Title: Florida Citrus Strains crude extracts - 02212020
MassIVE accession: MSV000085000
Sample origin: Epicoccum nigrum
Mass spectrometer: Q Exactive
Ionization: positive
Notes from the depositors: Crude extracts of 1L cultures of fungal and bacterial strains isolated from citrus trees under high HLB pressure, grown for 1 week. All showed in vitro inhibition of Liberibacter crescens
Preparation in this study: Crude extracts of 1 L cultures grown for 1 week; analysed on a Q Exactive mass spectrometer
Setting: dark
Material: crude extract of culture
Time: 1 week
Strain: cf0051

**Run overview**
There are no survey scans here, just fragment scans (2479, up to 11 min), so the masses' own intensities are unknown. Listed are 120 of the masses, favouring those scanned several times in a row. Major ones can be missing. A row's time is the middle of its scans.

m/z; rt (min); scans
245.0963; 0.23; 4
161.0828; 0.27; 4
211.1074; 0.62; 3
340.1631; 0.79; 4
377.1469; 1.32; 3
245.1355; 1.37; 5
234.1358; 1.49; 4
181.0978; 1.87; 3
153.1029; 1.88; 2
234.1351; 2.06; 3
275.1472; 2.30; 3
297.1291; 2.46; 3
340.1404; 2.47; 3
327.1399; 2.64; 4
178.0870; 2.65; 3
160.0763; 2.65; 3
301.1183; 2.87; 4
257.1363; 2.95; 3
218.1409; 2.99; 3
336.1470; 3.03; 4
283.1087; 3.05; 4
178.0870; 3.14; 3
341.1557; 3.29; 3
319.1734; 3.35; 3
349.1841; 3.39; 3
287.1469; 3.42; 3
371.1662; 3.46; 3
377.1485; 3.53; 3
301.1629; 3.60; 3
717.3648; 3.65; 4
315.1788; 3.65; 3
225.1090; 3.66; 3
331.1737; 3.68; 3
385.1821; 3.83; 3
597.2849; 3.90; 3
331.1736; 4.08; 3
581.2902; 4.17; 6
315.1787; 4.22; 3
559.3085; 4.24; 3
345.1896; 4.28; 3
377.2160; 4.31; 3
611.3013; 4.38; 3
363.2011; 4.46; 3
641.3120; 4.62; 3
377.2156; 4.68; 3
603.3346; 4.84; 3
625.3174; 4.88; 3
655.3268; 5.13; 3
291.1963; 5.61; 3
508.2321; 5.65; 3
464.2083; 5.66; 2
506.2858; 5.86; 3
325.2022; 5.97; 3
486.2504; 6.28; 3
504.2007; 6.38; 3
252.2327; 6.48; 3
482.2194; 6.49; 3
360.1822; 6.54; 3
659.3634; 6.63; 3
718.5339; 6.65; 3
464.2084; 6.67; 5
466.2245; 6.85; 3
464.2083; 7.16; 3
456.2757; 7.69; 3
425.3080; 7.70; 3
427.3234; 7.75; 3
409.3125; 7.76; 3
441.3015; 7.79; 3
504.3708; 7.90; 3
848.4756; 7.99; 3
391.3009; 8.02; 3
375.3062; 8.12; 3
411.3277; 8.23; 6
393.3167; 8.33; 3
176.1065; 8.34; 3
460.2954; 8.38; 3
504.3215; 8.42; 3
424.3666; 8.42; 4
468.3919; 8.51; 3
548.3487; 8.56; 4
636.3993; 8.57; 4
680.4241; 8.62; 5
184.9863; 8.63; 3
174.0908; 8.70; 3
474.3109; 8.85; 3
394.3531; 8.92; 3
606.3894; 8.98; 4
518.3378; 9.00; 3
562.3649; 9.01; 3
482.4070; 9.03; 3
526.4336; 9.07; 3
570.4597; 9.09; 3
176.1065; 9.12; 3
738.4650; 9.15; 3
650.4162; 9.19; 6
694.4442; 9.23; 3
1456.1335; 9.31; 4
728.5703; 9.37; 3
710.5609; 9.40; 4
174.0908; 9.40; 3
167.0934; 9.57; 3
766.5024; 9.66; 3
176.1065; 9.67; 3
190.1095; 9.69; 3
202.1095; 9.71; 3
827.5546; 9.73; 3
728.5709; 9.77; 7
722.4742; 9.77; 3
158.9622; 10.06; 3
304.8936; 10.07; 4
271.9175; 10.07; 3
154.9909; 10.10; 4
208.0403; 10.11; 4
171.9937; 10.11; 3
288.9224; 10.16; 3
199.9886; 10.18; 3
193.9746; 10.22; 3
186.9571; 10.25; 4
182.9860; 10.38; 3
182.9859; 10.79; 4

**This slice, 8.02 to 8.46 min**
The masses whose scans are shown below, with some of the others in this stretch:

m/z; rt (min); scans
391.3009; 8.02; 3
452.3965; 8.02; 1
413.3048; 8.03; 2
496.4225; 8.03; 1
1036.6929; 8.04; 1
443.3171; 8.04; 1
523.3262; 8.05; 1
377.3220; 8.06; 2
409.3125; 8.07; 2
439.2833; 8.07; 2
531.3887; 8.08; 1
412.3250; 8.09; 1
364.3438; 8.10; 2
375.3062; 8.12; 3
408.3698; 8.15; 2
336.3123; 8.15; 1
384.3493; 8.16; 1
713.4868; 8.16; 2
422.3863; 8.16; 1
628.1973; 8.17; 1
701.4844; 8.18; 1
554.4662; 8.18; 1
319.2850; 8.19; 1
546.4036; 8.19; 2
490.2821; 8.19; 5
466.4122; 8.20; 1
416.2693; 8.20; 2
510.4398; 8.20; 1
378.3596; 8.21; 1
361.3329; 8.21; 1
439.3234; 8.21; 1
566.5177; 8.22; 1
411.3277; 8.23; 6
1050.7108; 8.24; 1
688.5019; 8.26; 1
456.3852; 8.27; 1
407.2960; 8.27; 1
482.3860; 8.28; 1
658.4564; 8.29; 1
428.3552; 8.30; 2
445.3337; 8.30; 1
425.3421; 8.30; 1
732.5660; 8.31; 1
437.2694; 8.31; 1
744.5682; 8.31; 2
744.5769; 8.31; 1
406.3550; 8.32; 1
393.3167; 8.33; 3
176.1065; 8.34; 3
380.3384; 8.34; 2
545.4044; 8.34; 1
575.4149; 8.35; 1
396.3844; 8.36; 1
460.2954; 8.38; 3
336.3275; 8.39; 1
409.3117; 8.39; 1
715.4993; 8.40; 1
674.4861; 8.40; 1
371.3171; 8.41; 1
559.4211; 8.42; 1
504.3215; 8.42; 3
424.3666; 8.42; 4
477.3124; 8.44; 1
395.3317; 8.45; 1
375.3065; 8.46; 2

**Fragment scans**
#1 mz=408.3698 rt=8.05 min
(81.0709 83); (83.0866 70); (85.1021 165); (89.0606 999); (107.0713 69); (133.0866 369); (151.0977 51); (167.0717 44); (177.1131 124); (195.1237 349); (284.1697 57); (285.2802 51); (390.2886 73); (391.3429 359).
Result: Tentatively 2-[2-[2-(2-tetradecoxyethoxy)ethoxy]ethoxy]ethanol, CCCCCCCCCCCCCCOCCOCCOCCOCCO or a related isomer (C22H46O5, [M+NH4]+). Likely class: Organooxygen compounds.
Structure candidates for C22H46O5 [M+NH4]+, most likely first:
  2-[2-[2-(2-tetradecoxyethoxy)ethoxy]ethoxy]ethanol, CCCCCCCCCCCCCCOCCOCCOCCOCCO, p=0.39
  other, p=0.61
Fragment ions:
  81.0709 = C6H9+
  83.0866 = C6H11+
  85.1021 = C6H13+
  107.0713 = C4H11O3+
  151.0977 = C6H15O4+
  195.1237 = C8H19O5+
  391.3429 = C22H47O5+ (loss of NH3)

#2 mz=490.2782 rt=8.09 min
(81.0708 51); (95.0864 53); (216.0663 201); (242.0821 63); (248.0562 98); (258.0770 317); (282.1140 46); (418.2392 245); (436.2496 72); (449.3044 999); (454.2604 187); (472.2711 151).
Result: Small ions: 95.0864 C7H11+, 81.0708 C6H9+.

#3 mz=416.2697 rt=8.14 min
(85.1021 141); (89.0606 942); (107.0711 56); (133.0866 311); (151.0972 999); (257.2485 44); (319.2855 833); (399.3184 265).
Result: Tentatively 2-[2-(2-dodecoxyethoxy)ethoxy]ethyl hydrogen sulfate, CCCCCCCCCCCCOCCOCCOCCOS(=O)(=O)O or a related isomer (C18H38O7S, [M+NH4]+).
Fragment ions:
  85.1021 = C6H13+
  89.0606 = C4H9O2+
  107.0711 = C4H11O3+
  133.0866 = C6H13O3+
  151.0972 = C6H15O4+
  257.2485 = C16H33O2+
  319.2855 = C18H39O4+ (loss of H3NO3S)

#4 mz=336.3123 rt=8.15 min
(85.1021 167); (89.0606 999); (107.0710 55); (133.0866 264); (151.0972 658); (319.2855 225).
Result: Likely Triethylene Glycol Monododecyl Ether, CCCCCCCCCCCCOCCOCCOCCO or a close isomer (C18H38O4, [M+NH4]+).
Fragment ions:
  85.1021 = C6H13+
  107.0710 = C4H11O3+
  151.0972 = C6H15O4+
  319.2855 = C18H39O4+ (loss of NH3)

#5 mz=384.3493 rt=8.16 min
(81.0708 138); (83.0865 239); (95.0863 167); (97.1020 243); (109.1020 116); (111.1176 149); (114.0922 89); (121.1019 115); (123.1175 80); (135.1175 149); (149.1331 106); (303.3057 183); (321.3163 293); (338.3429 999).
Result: Ion C23H46NO3+, likely [M+H]+ of C23H45NO3; structure open.
Structure candidates for C23H45NO3 [M+H]+, most likely first:
  23-amino-23-oxotricosanoic acid, NC(=O)CCCCCCCCCCCCCCCCCCCCCC(=O)O, p=0.14
  other, p=0.86
Fragment ions:
  81.0708 = C6H9+
  83.0865 = C6H11+
  95.0863 = C7H11+
  97.1020 = C7H13+
  109.1020 = C8H13+
  111.1176 = C8H15+
  114.0922 = C6H12NO+
  121.1019 = C9H13+
  123.1175 = C9H15+
  135.1175 = C10H15+
  149.1331 = C11H17+
  303.3057 = C22H39+
  321.3163 = C22H41O+ (loss of CH5NO2)
  338.3429 = C22H44NO+ (loss of CH2O2)

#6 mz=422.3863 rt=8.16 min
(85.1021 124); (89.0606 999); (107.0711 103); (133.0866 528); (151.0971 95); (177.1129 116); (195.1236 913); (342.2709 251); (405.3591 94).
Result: Ion C23H52NO5+, likely [M+NH4]+ of C23H48O5; structure open.
Structure candidates for C23H48O5 [M+NH4]+, most likely first:
  2-[2-[2-(2-pentadecoxyethoxy)ethoxy]ethoxy]ethanol, CCCCCCCCCCCCCCCOCCOCCOCCOCCO, p=0.48
  other, p=0.52
Fragment ions:
  85.1021 = C6H13+
  107.0711 = C4H11O3+
  151.0971 = C6H15O4+
  195.1236 = C8H19O5+
  405.3591 = C23H49O5+ (loss of NH3)

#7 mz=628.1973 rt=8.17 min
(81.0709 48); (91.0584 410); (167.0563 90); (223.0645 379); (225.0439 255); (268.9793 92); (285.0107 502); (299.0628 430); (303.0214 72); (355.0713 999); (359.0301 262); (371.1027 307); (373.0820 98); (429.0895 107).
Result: Reads as siloxane background ion.

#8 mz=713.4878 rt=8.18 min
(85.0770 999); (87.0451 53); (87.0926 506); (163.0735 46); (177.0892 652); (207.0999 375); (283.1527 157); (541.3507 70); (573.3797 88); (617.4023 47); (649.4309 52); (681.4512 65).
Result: Small ions: 87.0926 C4H11N2+, 87.0451 C4H7O2+, 85.0770 C4H9N2+.

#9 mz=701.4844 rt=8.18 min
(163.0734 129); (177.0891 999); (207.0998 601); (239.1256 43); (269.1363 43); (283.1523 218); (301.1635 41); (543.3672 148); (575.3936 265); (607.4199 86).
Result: Unassigned.

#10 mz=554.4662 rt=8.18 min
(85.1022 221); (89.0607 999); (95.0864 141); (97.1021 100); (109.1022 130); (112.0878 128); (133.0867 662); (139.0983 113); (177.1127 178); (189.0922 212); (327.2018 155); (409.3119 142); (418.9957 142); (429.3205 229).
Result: Ion C29H64NO8+, likely [M+NH4]+ of C29H60O8; structure open.
Structure candidates for C29H60O8 [M+NH4]+, most likely first:
  CCCCCCCCCCCCCCCOCCOCCOCCOCCOCCOCCOCCO, p=0.42
  other, p=0.58
Fragment ions:
  85.1022 = C6H13+
  95.0864 = C7H11+
  97.1021 = C7H13+
  109.1022 = C8H13+
  189.0922 = C12H13O2+

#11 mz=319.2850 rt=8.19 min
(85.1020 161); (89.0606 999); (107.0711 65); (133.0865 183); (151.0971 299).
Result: Elutes with scan 4, and together they fit one molecule, C18H38O4, as [M+NH4]+ there and [M+H]+ here. That would make the ion C18H39O4+.
Fragment ions:
  85.1020 = C6H13+
  107.0711 = C4H11O3+
  151.0971 = C6H15O4+

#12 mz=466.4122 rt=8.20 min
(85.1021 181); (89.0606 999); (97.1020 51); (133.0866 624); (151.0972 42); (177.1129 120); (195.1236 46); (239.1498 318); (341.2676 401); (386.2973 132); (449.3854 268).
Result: Tentatively CCCCCCCCCCCCCCCOCCOCCOCCOCCOCCO or a related isomer (C25H52O6, [M+NH4]+). Likely class: Organooxygen compounds.
Fragment ions:
  85.1021 = C6H13+
  97.1020 = C7H13+
  151.0972 = C6H15O4+
  195.1236 = C8H19O5+
  239.1498 = C10H23O6+
  449.3854 = C25H53O6+ (loss of NH3)

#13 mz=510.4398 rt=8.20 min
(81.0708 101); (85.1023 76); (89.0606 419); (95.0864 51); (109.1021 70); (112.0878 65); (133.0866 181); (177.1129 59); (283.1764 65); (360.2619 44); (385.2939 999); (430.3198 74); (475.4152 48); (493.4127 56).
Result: Ion C27H60NO7+, likely [M+NH4]+ of C27H56O7; structure open. Some main peaks are unassigned, so the spectrum may be mixed.

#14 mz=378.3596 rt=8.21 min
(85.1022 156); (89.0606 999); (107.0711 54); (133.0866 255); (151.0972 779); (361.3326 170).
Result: Ion C21H48NO4+, likely [M+NH4]+ of C21H44O4; structure open.
Structure candidates for C21H44O4 [M+NH4]+, most likely first:
  2-[2-(2-pentadecoxyethoxy)ethoxy]ethanol, CCCCCCCCCCCCCCCOCCOCCOCCO, p=0.51
  other, p=0.49
Fragment ions:
  85.1022 = C6H13+
  107.0711 = C4H11O3+
  151.0972 = C6H15O4+
  361.3326 = C21H45O4+ (loss of NH3)

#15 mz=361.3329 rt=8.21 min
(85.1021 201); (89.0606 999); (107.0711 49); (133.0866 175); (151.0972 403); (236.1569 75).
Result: Comes out with scan 14, and the two masses fit one molecule, C21H44O4, as [M+NH4]+ there and [M+H]+ here. So this ion is probably C21H45O4+.
Fragment ions:
  85.1021 = C6H13+
  107.0711 = C4H11O3+
  151.0972 = C6H15O4+

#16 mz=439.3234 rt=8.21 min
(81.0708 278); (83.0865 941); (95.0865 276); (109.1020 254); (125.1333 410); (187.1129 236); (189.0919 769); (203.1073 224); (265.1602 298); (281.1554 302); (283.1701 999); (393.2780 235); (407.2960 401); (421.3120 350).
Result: Precursor ion composition C29H43O3+; no structure assigned.
Fragment ions:
  81.0708 = C6H9+
  83.0865 = C6H11+
  95.0865 = C7H11+
  109.1020 = C8H13+
  125.1333 = C9H17+
  187.1129 = C13H15O+
  189.0919 = C12H13O2+
  203.1073 = C13H15O2+
  265.1602 = C19H21O+
  281.1554 = C19H21O2+
  283.1701 = C19H23O2+
  407.2960 = C28H39O2+ (loss of CH4O)
  421.3120 = C29H41O2+ (loss of H2O)

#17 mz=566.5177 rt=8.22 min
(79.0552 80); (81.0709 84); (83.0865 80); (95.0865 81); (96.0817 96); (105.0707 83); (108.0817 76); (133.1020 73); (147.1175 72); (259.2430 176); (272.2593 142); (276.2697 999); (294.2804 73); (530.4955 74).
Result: Ion C35H68NO4+, likely [M+H]+ of C35H67NO4; structure open.
Fragment ions:
  79.0552 = C6H7+
  81.0709 = C6H9+
  83.0865 = C6H11+
  95.0865 = C7H11+
  96.0817 = C6H10N+
  105.0707 = C8H9+
  108.0817 = C7H10N+
  133.1020 = C10H13+
  147.1175 = C11H15+
  259.2430 = C19H31+
  272.2593 = C16H34NO2+
  276.2697 = C19H34N+
  294.2804 = C19H36NO+
  530.4955 = C35H64NO2+ (loss of 2 H2O)

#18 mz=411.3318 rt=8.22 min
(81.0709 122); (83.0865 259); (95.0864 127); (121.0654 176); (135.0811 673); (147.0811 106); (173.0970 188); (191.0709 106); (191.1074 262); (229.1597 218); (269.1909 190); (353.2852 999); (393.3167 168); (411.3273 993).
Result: Small ions: 135.0811 C9H11O+, 121.0654 C8H9O+, 95.0864 C7H11+, 83.0865 C6H11+, 81.0709 C6H9+.

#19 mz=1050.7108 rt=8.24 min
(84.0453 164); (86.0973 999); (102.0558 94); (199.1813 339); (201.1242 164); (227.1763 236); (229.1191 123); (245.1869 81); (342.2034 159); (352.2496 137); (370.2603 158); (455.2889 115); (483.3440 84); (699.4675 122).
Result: Ion C54H96N7O13+, likely [M+H]+ of C54H95N7O13; structure open.
Structure candidates for C54H95N7O13 [M+H]+, most likely first:
  CC(C)CCCCCCCCCC1CC(=O)NC(CCC(=O)O)C(=O)NC(CC(C)C)C(=O)NC(CC(C)C)C(=O)NC(CC(C)C)C(=O)NC(CC(=O)O)C(=O)NC(CC(C)C)C(=O)NC(CC(C)C)C(=O)O1 (in silico), p=0.19
  [Ile4,7]Surfactin, CCCCCCCCCCCCC1CC(=O)NC(CCC(=O)O)C(=O)NC(CC(C)C)C(=O)NC(CC(C)C)C(=O)NC(C(C)CC)C(=O)NC(CC(=O)O)C(=O)NC(CC(C)C)C(=O)NC(C(C)CC)C(=O)O1, p=0.03
  other, p=0.78
Fragment ions:
  84.0453 = C4H6NO+
  86.0973 = C5H12N+
  102.0558 = C4H8NO2+
  199.1813 = C11H23N2O+
  201.1242 = C9H17N2O3+
  227.1763 = C12H23N2O2+
  229.1191 = C10H17N2O4+
  245.1869 = C12H25N2O3+
  342.2034 = C16H28N3O5+
  352.2496 = C20H34NO4+
  370.2603 = C20H36NO5+

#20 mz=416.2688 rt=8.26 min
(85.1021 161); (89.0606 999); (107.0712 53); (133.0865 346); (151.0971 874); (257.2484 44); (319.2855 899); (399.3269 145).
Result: Tentatively 2-[2-(2-dodecoxyethoxy)ethoxy]ethyl hydrogen sulfate, CCCCCCCCCCCCOCCOCCOCCOS(=O)(=O)O or a related isomer (C18H38O7S, [M+NH4]+). Likely class: Organic sulfuric acids and derivatives.
Fragment ions:
  85.1021 = C6H13+
  89.0606 = C4H9O2+
  107.0712 = C4H11O3+
  133.0865 = C6H13O3+
  151.0971 = C6H15O4+
  257.2484 = C16H33O2+
  319.2855 = C18H39O4+ (loss of H3NO3S)

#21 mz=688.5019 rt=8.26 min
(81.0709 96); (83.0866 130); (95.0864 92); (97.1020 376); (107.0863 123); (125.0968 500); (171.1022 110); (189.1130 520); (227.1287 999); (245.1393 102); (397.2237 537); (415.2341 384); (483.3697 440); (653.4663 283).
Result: Ion formula probably C37H70NO10+.
Fragment ions:
  81.0709 = C6H9+
  83.0866 = C6H11+
  95.0864 = C7H11+
  97.1020 = C7H13+
  107.0863 = C8H11+
  125.0968 = C8H13O+
  171.1022 = C9H15O3+
  189.1130 = C9H17O4+
  227.1287 = C12H19O4+
  245.1393 = C12H21O5+
  415.2341 = C21H35O8+
  483.3697 = C28H51O6+
  653.4663 = C37H65O9+ (loss of H2O + NH3)

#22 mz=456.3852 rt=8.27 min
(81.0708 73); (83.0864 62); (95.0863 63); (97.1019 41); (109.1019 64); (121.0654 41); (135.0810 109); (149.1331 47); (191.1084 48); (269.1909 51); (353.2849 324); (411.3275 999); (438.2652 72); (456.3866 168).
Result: Ion formula probably C30H50NO2+.
Fragment ions:
  81.0708 = C6H9+
  83.0864 = C6H11+
  95.0863 = C7H11+
  97.1019 = C7H13+
  109.1019 = C8H13+
  121.0654 = C8H9O+
  135.0810 = C9H11O+
  149.1331 = C11H17+
  191.1084 = C12H15O2+
  269.1909 = C19H25O+
  353.2849 = C25H37O+
  411.3275 = C28H43O2+ (loss of C2H7N)
  456.3866 = precursor

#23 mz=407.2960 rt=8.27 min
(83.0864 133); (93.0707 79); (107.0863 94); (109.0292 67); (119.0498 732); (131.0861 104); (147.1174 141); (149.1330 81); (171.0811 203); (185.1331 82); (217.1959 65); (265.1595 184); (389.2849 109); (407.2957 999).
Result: Ion formula probably C28H39O2+.
Fragment ions:
  83.0864 = C6H11+
  93.0707 = C7H9+
  107.0863 = C8H11+
  109.0292 = C6H5O2+
  119.0498 = C8H7O+
  131.0861 = C10H11+
  147.1174 = C11H15+
  149.1330 = C11H17+
  171.0811 = C12H11O+
  185.1331 = C14H17+
  217.1959 = C16H25+
  265.1595 = C19H21O+
  389.2849 = C28H37O+ (loss of H2O)
  407.2957 = precursor

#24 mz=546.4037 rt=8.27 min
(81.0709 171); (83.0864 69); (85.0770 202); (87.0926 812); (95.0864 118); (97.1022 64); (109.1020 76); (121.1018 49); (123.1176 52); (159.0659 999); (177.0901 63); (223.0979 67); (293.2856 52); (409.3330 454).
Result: Ion formula probably C29H56NO8+. A better scan would help confirm this.
Fragment ions:
  81.0709 = C6H9+
  83.0864 = C6H11+
  95.0864 = C7H11+
  97.1022 = C7H13+
  109.1020 = C8H13+
  121.1018 = C9H13+
  123.1176 = C9H15+
  159.0659 = C7H11O4+
  223.0979 = C12H15O4+
  293.2856 = C20H37O+
  409.3330 = C25H45O4+

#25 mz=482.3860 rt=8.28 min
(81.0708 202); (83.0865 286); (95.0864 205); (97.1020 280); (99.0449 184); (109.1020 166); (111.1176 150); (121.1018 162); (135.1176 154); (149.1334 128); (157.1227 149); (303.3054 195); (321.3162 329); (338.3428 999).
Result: Formula only (level 4): ion C28H52NO5+; adduct uncertain.
Fragment ions:
  81.0708 = C6H9+
  83.0865 = C6H11+
  95.0864 = C7H11+
  97.1020 = C7H13+
  99.0449 = C5H7O2+
  109.1020 = C8H13+
  111.1176 = C8H15+
  121.1018 = C9H13+
  135.1176 = C10H15+
  149.1334 = C11H17+
  157.1227 = C9H17O2+
  303.3054 = C22H39+
  321.3162 = C22H41O+
  338.3428 = C22H44NO+

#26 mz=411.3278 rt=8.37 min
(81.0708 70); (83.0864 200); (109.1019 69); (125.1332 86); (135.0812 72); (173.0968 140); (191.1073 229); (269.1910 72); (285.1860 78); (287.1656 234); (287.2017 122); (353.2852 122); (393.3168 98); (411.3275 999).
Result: Ion formula probably C28H43O2+. Likely class: Steroids and steroid derivatives.
Fragment ions:
  81.0708 = C6H9+
  83.0864 = C6H11+
  109.1019 = C8H13+
  125.1332 = C9H17+
  135.0812 = C9H11O+
  173.0968 = C12H13O+
  191.1073 = C12H15O2+
  269.1910 = C19H25O+
  285.1860 = C19H25O2+
  287.2017 = C19H27O2+
  353.2852 = C25H37O+ (loss of C3H6O)
  393.3168 = C28H41O+ (loss of H2O)
  411.3275 = precursor

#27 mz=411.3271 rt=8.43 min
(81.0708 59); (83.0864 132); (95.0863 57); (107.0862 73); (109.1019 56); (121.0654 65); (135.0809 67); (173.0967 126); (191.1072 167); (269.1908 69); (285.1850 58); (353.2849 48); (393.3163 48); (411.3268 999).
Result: Ion formula C28H43O2+; adduct and structure open.
Fragment ions:
  81.0708 = C6H9+
  83.0864 = C6H11+
  95.0863 = C7H11+
  107.0862 = C8H11+
  109.1019 = C8H13+
  121.0654 = C8H9O+
  135.0809 = C9H11O+
  173.0967 = C12H13O+
  191.1072 = C12H15O2+
  269.1908 = C19H25O+
  353.2849 = C25H37O+ (loss of C3H6O)
  393.3163 = C28H41O+ (loss of H2O)
  411.3268 = precursor

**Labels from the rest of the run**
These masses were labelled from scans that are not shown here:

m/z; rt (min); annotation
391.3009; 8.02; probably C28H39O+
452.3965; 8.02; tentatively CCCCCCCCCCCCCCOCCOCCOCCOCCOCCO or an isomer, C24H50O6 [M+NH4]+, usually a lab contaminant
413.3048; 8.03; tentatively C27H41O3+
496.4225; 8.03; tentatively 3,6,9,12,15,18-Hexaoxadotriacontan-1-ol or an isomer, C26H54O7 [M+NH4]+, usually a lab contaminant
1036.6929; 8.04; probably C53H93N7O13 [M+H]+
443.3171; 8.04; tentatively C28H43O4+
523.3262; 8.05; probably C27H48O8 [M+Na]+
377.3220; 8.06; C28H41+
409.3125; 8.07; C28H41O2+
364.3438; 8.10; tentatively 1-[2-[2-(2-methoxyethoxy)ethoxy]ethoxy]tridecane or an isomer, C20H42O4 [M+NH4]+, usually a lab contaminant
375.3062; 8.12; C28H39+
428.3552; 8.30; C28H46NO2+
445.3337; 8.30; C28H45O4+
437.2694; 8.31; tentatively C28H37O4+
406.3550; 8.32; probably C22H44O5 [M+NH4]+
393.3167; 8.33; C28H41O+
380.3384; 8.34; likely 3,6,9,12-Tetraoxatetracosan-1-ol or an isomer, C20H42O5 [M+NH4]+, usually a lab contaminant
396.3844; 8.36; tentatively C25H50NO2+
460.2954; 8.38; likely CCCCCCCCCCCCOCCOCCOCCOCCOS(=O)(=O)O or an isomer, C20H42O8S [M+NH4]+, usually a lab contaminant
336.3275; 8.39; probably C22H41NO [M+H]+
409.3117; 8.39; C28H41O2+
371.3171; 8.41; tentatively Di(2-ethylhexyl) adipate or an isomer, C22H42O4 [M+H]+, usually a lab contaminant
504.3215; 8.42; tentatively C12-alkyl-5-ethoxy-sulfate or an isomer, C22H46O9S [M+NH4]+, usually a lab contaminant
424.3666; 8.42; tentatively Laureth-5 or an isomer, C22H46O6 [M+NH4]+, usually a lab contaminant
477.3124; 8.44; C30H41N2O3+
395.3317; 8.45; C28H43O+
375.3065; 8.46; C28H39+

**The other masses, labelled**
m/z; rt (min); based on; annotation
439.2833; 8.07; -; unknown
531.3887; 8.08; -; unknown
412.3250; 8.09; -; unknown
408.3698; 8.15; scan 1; tentatively 2-[2-[2-(2-tetradecoxyethoxy)ethoxy]ethoxy]ethanol or an isomer, C22H46O5 [M+NH4]+, usually a lab contaminant
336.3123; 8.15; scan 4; likely Triethylene Glycol Monododecyl Ether or an isomer, C18H38O4 [M+NH4]+, usually a lab contaminant
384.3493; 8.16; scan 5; probably C23H45NO3 [M+H]+
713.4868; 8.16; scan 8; unknown
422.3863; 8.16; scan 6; probably C23H48O5 [M+NH4]+, in a PEG-type series, so probably a contaminant
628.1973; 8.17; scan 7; probably a siloxane background ion
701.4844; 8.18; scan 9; unknown
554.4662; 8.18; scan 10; probably C29H60O8 [M+NH4]+, in a PEG-type series, so probably a contaminant
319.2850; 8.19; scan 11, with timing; probably [M+H]+ of the molecule that gives 336.3123 (likely Triethylene Glycol Monododecyl Ether or an isomer), usually a lab contaminant
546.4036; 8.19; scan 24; tentatively C29H56NO8+
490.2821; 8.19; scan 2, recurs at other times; unknown (perhaps background, or a peak's tail)
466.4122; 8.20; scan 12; tentatively CCCCCCCCCCCCCCCOCCOCCOCCOCCOCCO or an isomer, C25H52O6 [M+NH4]+, usually a lab contaminant
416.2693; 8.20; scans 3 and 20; tentatively 2-[2-(2-dodecoxyethoxy)ethoxy]ethyl hydrogen sulfate or an isomer, C18H38O7S [M+NH4]+, usually a lab contaminant
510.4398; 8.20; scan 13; probably C27H56O7 [M+NH4]+ (the spectrum may be mixed), in a PEG-type series, so probably a contaminant
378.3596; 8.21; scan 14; probably C21H44O4 [M+NH4]+, in a PEG-type series, so probably a contaminant
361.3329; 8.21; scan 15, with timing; probably [M+H]+ of the molecule that gives 378.3596 (C21H44O4), in a PEG-type series, so probably a contaminant
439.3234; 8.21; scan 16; C29H43O3+
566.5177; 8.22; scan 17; probably C35H67NO4 [M+H]+
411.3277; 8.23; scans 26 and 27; tentatively C28H43O2+
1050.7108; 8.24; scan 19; probably C54H95N7O13 [M+H]+
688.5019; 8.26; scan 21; tentatively C37H70NO10+
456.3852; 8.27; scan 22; tentatively C30H50NO2+
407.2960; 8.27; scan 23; tentatively C28H39O2+
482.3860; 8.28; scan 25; C28H52NO5+
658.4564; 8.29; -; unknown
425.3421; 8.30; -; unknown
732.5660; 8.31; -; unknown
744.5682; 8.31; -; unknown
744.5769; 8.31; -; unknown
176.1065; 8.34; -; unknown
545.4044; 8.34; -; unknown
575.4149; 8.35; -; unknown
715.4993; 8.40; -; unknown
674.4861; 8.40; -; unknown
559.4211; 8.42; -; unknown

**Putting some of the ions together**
- At 8.15 min, 2 masses probably come from one molecule, likely Triethylene Glycol Monododecyl Ether or an isomer (C18H38O4), usually a lab contaminant: 336.3123 [M+NH4]+ and 319.2850 [M+H]+.
- At 8.21 min, 2 masses probably come from one molecule, C21H44O4, in a PEG-type series, so probably a contaminant: 378.3596 [M+NH4]+ and 361.3329 [M+H]+.